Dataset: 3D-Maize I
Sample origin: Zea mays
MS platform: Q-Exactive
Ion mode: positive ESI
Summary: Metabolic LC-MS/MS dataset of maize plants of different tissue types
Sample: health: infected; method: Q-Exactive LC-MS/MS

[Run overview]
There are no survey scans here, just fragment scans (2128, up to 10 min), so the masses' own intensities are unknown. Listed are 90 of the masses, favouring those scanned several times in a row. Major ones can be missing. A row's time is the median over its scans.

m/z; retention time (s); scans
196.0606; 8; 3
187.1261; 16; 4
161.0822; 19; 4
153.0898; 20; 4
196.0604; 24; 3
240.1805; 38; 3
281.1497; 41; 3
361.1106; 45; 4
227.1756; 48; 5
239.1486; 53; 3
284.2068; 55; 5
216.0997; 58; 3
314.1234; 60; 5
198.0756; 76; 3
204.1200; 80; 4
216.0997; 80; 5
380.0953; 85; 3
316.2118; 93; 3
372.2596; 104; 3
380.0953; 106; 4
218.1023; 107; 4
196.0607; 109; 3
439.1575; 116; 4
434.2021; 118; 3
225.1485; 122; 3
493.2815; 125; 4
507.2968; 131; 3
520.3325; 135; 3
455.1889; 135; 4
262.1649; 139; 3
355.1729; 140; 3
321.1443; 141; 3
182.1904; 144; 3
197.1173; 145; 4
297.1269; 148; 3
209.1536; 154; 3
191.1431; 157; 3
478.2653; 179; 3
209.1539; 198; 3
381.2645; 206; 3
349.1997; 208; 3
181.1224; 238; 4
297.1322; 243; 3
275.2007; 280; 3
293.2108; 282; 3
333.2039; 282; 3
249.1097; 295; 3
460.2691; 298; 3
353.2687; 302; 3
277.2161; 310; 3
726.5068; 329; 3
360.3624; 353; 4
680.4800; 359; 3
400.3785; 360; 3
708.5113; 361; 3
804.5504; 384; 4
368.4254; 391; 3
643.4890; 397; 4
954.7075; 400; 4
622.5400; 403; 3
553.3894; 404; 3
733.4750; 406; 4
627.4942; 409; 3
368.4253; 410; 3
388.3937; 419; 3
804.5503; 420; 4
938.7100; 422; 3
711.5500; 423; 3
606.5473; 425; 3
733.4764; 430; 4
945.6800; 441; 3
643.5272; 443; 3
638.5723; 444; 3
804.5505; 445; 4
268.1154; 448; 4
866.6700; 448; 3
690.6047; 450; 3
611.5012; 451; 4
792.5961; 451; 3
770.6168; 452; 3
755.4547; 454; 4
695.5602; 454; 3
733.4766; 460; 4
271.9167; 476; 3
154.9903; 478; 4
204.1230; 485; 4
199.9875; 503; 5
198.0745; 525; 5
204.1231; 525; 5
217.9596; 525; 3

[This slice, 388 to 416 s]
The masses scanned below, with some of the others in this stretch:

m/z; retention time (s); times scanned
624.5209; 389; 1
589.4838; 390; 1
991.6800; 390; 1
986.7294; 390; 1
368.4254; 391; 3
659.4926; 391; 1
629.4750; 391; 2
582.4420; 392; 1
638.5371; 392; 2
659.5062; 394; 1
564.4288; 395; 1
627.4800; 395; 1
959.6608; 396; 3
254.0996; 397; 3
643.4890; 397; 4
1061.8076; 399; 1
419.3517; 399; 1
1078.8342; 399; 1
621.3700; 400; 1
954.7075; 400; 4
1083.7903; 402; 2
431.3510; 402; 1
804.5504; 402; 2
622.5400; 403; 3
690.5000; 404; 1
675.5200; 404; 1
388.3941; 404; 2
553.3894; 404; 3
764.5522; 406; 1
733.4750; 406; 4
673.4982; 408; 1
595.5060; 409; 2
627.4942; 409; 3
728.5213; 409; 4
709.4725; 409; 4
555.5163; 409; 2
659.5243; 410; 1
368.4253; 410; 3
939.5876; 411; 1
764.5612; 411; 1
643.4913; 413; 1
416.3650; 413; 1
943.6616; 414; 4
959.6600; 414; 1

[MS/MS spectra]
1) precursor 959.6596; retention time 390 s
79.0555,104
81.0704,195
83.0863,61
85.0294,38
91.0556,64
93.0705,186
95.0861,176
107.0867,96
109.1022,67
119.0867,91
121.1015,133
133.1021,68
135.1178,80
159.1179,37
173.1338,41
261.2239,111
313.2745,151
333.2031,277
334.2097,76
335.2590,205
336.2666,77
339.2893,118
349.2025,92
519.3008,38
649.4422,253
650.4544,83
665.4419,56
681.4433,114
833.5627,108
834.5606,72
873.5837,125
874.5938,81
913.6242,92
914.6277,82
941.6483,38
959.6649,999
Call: Precursor loses H2O to 941.6483, C2H6O to 913.6242. Fragments with one fitting formula: 173.1338 C13H17+, 159.1179 C12H15+, 135.1178 C10H15+, 133.1021 C10H13+, 121.1015 C9H13+, 119.0867 C9H11+, 109.1022 C8H13+, 107.0867 C8H11+, 95.0861 C7H11+, 93.0705 C7H9+, 85.0294 C4H5O2+, 83.0863 C6H11+, 81.0704 C6H9+. No confident formula. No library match.

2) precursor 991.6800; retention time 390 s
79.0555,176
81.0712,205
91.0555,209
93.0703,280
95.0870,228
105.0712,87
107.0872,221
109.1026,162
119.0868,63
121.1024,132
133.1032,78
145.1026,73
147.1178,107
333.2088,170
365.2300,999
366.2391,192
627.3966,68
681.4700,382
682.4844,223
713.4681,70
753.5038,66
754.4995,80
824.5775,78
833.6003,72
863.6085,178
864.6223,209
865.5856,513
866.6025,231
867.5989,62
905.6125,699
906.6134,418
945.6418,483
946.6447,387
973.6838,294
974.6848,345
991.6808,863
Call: Precursor loses C2H6O to 945.6418. Fragments with one fitting formula: 147.1178 C11H15+, 121.1024 C9H13+, 119.0868 C9H11+, 93.0703 C7H9+. No confident formula. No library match.

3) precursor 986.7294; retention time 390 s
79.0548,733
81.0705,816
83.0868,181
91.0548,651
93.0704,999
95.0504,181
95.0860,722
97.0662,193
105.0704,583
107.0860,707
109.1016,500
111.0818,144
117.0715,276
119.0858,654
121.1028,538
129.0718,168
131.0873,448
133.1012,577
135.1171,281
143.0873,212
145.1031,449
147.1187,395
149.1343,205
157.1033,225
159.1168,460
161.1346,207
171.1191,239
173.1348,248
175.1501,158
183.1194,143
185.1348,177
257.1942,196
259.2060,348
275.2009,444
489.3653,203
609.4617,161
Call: Fragments with one fitting formula: 159.1168 C12H15+, 135.1171 C10H15+, 133.1012 C10H13+, 119.0858 C9H11+, 109.1016 C8H13+, 107.0860 C8H11+, 105.0704 C8H9+, 95.0860 C7H11+, 93.0704 C7H9+, 91.0548 C7H7+, 81.0705 C6H9+, 79.0548 C6H7+. Possible markers: 91.0548 (benzyl or tropylium). No confident formula. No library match.

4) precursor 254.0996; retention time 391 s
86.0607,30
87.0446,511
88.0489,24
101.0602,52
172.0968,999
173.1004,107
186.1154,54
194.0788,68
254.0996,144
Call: Tentatively 2-[acetyl(2-acetyloxyethyl)amino]ethyl acetate, CC(=O)OCCN(CCOC(C)=O)C(C)=O (C10H17NO5, [M+Na]+). Estimated probability 0.65. Likely class: Carboxylic acids and derivatives.
Annotated peaks:
- 254.0996 = C10H17NNaO5+ precursor
- 194.0788 = C8H13NNaO3+
- 172.0968 = C8H14NO3+
- 101.0602 = C5H9O2+
- 87.0446 = C4H7O2+
Chance of each structure for C10H17NO5 [M+Na]+:
- 2-[acetyl(2-acetyloxyethyl)amino]ethyl acetate, CC(=O)OCCN(CCOC(C)=O)C(C)=O (65%)
- none of these (35%)

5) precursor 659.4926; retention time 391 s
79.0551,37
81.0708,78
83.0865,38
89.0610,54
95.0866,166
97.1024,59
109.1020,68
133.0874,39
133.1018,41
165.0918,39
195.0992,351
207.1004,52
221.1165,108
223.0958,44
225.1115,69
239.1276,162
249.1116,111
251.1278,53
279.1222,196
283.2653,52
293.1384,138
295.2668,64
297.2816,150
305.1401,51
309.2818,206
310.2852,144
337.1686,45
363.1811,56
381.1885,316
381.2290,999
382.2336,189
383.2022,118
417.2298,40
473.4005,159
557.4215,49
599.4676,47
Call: Fragments with one fitting formula: 109.1020 C8H13+, 95.0866 C7H11+, 81.0708 C6H9+. No confident formula. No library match.

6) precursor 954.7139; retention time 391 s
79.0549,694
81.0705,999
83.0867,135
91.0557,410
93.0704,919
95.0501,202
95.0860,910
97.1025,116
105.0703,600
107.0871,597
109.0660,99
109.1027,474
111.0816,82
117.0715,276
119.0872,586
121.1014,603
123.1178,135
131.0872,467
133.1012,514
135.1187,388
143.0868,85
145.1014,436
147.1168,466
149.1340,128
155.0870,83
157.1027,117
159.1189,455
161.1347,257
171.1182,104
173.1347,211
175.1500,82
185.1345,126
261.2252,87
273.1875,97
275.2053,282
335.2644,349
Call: Fragments with one fitting formula: 171.1182 C13H15+, 147.1168 C11H15+, 145.1014 C11H13+, 143.0868 C11H11+, 133.1012 C10H13+, 123.1178 C9H15+, 121.1014 C9H13+, 111.0816 C7H11O+, 105.0703 C8H9+, 95.0860 C7H11+, 95.0501 C6H7O+, 93.0704 C7H9+, 81.0705 C6H9+, 79.0549 C6H7+. No confident formula. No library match.

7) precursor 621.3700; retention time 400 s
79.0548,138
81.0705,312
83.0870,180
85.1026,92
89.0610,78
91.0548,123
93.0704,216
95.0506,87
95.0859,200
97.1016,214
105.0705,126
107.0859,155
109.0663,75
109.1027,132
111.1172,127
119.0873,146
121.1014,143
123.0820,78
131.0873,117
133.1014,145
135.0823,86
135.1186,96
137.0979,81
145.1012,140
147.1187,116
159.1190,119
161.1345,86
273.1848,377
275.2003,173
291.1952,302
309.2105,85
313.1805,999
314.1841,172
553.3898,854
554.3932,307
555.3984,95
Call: Fragments with one fitting formula: 145.1012 C11H13+, 133.1014 C10H13+, 121.1014 C9H13+, 111.1172 C8H15+, 107.0859 C8H11+, 105.0705 C8H9+, 97.1016 C7H13+, 95.0859 C7H11+, 93.0704 C7H9+, 91.0548 C7H7+, 81.0705 C6H9+, 79.0548 C6H7+. No confident formula. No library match.

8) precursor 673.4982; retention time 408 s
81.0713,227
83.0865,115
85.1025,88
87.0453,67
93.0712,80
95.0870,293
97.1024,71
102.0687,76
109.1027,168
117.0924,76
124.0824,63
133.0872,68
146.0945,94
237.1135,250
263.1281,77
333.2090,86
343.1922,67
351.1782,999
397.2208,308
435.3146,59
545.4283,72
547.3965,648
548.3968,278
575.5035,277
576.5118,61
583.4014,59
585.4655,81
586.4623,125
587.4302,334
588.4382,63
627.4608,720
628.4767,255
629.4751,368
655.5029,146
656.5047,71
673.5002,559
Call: Best ion formula, uncertain: C39H70NaO7+. This scan alone may not settle the call. Estimated probability 0.59.
Annotated peaks:
- 673.5002 = C39H70NaO7+ precursor
- 629.4751 = C37H66NaO6+
- 627.4608 = C37H64NaO6+
- 586.4623 = C37H62O5+•
- 547.3965 = C31H56NaO6+
- 397.2208 = C19H34NaO7+
- 351.1782 = C17H28NaO6+
- 343.1922 = C21H27O4+
- 263.1281 = C15H19O4+
- 237.1135 = C13H17O4+
- 97.1024 = C7H13+
- 83.0865 = C6H11+

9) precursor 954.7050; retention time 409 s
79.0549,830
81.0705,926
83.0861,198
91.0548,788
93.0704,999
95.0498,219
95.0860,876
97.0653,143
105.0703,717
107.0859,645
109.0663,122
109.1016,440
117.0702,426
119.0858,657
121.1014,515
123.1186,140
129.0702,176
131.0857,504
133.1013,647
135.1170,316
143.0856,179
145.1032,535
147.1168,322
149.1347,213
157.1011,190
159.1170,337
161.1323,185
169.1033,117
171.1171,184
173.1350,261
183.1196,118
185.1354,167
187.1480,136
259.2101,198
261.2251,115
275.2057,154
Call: Fragments with one fitting formula: 171.1171 C13H15+, 161.1323 C12H17+, 159.1170 C12H15+, 157.1011 C12H13+, 147.1168 C11H15+, 143.0856 C11H11+, 135.1170 C10H15+, 133.1013 C10H13+, 131.0857 C10H11+, 129.0702 C10H9+, 121.1014 C9H13+, 119.0858 C9H11+, 117.0702 C9H9+, 109.1016 C8H13+, 107.0859 C8H11+, 105.0703 C8H9+, 97.0653 C6H9O+, 95.0860 C7H11+, 95.0498 C6H7O+, 93.0704 C7H9+, 91.0548 C7H7+, 83.0861 C6H11+, 81.0705 C6H9+, 79.0549 C6H7+. Possible markers: 91.0548 (benzyl or tropylium). No confident formula. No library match.

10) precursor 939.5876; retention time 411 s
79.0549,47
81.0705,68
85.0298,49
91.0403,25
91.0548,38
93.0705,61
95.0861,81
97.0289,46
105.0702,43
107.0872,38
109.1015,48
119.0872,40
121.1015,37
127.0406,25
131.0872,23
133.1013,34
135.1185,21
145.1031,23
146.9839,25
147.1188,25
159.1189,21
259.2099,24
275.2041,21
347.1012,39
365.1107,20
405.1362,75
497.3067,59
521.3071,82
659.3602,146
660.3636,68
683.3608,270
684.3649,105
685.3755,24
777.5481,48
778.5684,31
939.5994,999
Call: Fragments with one fitting formula: 133.1013 C10H13+, 121.1015 C9H13+, 109.1015 C8H13+, 105.0702 C8H9+, 97.0289 C5H5O2+, 95.0861 C7H11+, 93.0705 C7H9+, 91.0548 C7H7+, 81.0705 C6H9+, 79.0549 C6H7+. No confident formula. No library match.

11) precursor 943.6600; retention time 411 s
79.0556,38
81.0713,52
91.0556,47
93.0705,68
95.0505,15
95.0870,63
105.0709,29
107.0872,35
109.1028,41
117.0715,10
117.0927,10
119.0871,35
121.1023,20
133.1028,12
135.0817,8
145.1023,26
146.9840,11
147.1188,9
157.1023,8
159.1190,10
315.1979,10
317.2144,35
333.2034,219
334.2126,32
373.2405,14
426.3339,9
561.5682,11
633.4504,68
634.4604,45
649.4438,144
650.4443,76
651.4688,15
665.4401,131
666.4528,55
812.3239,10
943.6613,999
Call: Fragments with one fitting formula: 145.1023 C11H13+, 121.1023 C9H13+, 105.0709 C8H9+, 93.0705 C7H9+. No confident formula. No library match.

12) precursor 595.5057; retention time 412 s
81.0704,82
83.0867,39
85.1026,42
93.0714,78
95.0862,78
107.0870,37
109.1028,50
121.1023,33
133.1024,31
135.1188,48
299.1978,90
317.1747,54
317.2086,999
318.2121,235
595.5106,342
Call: Fragments with one fitting formula: 95.0862 C7H11+, 81.0704 C6H9+. No confident formula. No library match.

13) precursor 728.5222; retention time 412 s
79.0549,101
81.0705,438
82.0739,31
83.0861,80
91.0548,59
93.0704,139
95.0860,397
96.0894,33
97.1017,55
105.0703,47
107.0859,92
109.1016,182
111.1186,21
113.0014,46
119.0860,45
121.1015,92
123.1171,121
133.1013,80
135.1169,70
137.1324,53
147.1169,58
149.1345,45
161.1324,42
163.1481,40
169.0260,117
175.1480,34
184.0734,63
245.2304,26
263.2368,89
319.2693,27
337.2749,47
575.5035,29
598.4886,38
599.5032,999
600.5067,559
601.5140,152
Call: Best ion formula, uncertain: C40H75NO8P+. Estimated probability 0.79.
Annotated peaks:
- 599.5032 = C39H67O4+
- 337.2749 = C21H37O3+
- 263.2368 = C18H31O+
- 184.0734 = C5H15NO4P+
- 169.0260 = C4H10O5P+
- 163.1481 = C12H19+
- 161.1324 = C12H17+
- 147.1169 = C11H15+
- 137.1324 = C10H17+
- 135.1169 = C10H15+
- 133.1013 = C10H13+
- 123.1171 = C9H15+
- 121.1015 = C9H13+
- 119.0860 = C9H11+
- 109.1016 = C8H13+
- 107.0859 = C8H11+
- 105.0703 = C8H9+
- 97.1017 = C7H13+
- 95.0860 = C7H11+
- 93.0704 = C7H9+
- 91.0548 = C7H7+
- 83.0861 = C6H11+
- 81.0705 = C6H9+
- 79.0549 = C6H7+

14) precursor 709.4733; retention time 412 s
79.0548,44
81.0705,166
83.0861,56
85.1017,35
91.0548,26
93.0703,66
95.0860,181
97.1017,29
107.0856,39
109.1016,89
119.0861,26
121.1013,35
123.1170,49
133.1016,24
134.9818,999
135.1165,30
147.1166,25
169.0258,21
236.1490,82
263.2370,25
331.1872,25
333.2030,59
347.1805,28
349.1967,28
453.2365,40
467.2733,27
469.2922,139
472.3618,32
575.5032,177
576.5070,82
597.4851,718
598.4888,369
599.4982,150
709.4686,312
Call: Likely formula C38H71O8P ([M+Na]+, ion C38H71NaO8P+). Estimated probability 0.92. Likely class: Glycerophospholipids.
Annotated peaks:
- 469.2922 = C22H46O8P+
- 453.2365 = C22H39NaO6P+
- 333.2030 = C18H30NaO4+
- 134.9818 = CH5NaO4P+
- 123.1170 = C9H15+
- 109.1016 = C8H13+
- 95.0860 = C7H11+
- 93.0703 = C7H9+
- 83.0861 = C6H11+
- 81.0705 = C6H9+
- 79.0548 = C6H7+

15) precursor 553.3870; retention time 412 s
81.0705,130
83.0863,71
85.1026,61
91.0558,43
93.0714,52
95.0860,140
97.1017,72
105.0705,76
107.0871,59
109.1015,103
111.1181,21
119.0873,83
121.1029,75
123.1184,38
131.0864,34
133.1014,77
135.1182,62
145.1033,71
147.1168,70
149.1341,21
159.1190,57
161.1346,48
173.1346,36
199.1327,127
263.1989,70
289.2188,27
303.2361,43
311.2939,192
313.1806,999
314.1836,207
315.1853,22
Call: Best ion formula, uncertain: C30H58NaO5S+. This scan alone may not settle the call. Estimated probability 0.59.
Annotated peaks:
- 313.1806 = C15H30NaO3S+
- 311.2939 = C20H39O2+
- 303.2361 = C17H35O2S+
- 263.1989 = C15H28NaO2+
- 199.1327 = C11H19O3+
- 147.1168 = C11H15+
- 133.1014 = C10H13+
- 109.1015 = C8H13+
- 105.0705 = C8H9+
- 97.1017 = C7H13+
- 95.0860 = C7H11+
- 83.0863 = C6H11+
- 81.0705 = C6H9+
Chance of each structure for C30H58O5S [M+Na]+:
- Didodecyl 3,3'-sulphinylbispropionate, CCCCCCCCCCCCOC(=O)CC[S+]([O-])CCC(=O)OCCCCCCCCCCCC (20%)
- none of these (80%)

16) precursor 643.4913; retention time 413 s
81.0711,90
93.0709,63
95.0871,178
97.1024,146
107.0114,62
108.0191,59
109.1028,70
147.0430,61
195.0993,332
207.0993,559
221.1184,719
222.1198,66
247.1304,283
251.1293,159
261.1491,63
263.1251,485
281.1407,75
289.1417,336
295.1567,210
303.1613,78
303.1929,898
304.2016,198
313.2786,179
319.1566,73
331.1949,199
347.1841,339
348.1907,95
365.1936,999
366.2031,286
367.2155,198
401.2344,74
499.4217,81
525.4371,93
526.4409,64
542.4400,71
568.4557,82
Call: Fragments with one fitting formula: 108.0191 C4H2N3O+, 93.0709 C7H9+. No confident formula. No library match.

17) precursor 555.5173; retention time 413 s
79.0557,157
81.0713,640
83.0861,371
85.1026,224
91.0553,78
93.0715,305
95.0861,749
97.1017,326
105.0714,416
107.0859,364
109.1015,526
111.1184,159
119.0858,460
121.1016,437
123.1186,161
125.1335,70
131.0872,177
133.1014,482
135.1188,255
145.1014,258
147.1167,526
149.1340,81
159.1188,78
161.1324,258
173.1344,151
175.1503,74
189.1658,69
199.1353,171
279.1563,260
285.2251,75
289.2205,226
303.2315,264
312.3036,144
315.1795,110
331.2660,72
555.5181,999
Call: Fragments with one fitting formula: 161.1324 C12H17+, 147.1167 C11H15+, 145.1014 C11H13+, 133.1014 C10H13+, 125.1335 C9H17+, 121.1016 C9H13+, 119.0858 C9H11+, 109.1015 C8H13+, 107.0859 C8H11+, 97.1017 C7H13+, 95.0861 C7H11+, 91.0553 C7H7+, 83.0861 C6H11+. No confident formula. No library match.

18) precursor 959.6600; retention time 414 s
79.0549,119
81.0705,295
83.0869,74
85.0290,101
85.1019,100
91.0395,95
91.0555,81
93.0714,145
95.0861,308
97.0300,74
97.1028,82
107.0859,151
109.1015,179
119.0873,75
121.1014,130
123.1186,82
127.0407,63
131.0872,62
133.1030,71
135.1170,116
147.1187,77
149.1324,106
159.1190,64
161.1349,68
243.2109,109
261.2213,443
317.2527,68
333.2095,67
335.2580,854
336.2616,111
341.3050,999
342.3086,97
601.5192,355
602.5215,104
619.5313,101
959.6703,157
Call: Fragments with one fitting formula: 149.1324 C11H17+, 135.1170 C10H15+, 121.1014 C9H13+, 109.1015 C8H13+, 107.0859 C8H11+, 95.0861 C7H11+, 91.0395 C3H7O3+, 85.1019 C6H13+, 85.0290 C4H5O2+, 81.0705 C6H9+, 79.0549 C6H7+. No confident formula. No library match.

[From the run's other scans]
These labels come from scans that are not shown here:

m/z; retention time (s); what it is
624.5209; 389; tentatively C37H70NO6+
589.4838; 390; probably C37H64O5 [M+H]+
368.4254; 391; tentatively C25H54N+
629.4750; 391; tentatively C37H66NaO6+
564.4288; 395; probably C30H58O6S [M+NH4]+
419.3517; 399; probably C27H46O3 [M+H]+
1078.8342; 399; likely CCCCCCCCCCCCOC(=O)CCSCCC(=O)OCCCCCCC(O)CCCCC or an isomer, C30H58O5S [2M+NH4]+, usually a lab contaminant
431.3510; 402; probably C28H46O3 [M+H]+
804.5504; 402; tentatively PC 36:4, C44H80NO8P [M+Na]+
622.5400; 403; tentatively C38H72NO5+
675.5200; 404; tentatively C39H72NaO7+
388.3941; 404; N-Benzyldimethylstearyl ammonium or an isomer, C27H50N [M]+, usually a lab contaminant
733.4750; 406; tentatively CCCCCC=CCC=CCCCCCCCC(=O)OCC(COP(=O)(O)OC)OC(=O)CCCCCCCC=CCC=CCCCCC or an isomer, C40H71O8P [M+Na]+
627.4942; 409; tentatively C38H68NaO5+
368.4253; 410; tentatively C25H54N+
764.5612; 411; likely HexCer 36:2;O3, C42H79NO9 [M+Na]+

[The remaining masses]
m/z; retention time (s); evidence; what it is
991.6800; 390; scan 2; unlabelled
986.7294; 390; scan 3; unlabelled
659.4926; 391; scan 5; unlabelled
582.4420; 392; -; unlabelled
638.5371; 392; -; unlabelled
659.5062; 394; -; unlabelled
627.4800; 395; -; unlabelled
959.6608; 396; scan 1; unlabelled
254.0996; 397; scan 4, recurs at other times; tentatively 2-[acetyl(2-acetyloxyethyl)amino]ethyl acetate, C10H17NO5 [M+Na]+, usually a lab contaminant (perhaps background, or a peak's tail)
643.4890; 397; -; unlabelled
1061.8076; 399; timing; probably [2M+H]+ of the molecule that gives 1078.8342 (likely CCCCCCCCCCCCOC(=O)CCSCCC(=O)OCCCCCCC(O)CCCCC or an isomer), usually a lab contaminant
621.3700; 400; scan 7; unlabelled
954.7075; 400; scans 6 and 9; unlabelled
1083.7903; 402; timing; probably [2M+Na]+ of the molecule that gives 1078.8342 (likely CCCCCCCCCCCCOC(=O)CCSCCC(=O)OCCCCCCC(O)CCCCC or an isomer), usually a lab contaminant
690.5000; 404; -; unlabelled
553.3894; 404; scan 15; tentatively C30H58NaO5S+
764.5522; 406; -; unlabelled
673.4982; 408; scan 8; tentatively C39H70NaO7+
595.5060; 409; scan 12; unlabelled
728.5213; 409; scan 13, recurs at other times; tentatively C40H75NO8P+ (perhaps background, or a peak's tail)
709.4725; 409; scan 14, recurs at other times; probably C38H71O8P [M+Na]+ (perhaps background, or a peak's tail)
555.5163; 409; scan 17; unlabelled
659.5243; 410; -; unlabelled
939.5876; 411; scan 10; unlabelled
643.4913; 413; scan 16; unlabelled
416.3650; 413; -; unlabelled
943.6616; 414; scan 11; unlabelled
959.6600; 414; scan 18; unlabelled

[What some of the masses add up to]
- At 399 s, 3 masses probably come from one molecule, likely CCCCCCCCCCCCOC(=O)CCSCCC(=O)OCCCCCCC(O)CCCCC or an isomer (C30H58O5S), usually a lab contaminant: 1078.8342 [2M+NH4]+, 1061.8076 [2M+H]+ and 1083.7903 [2M+Na]+.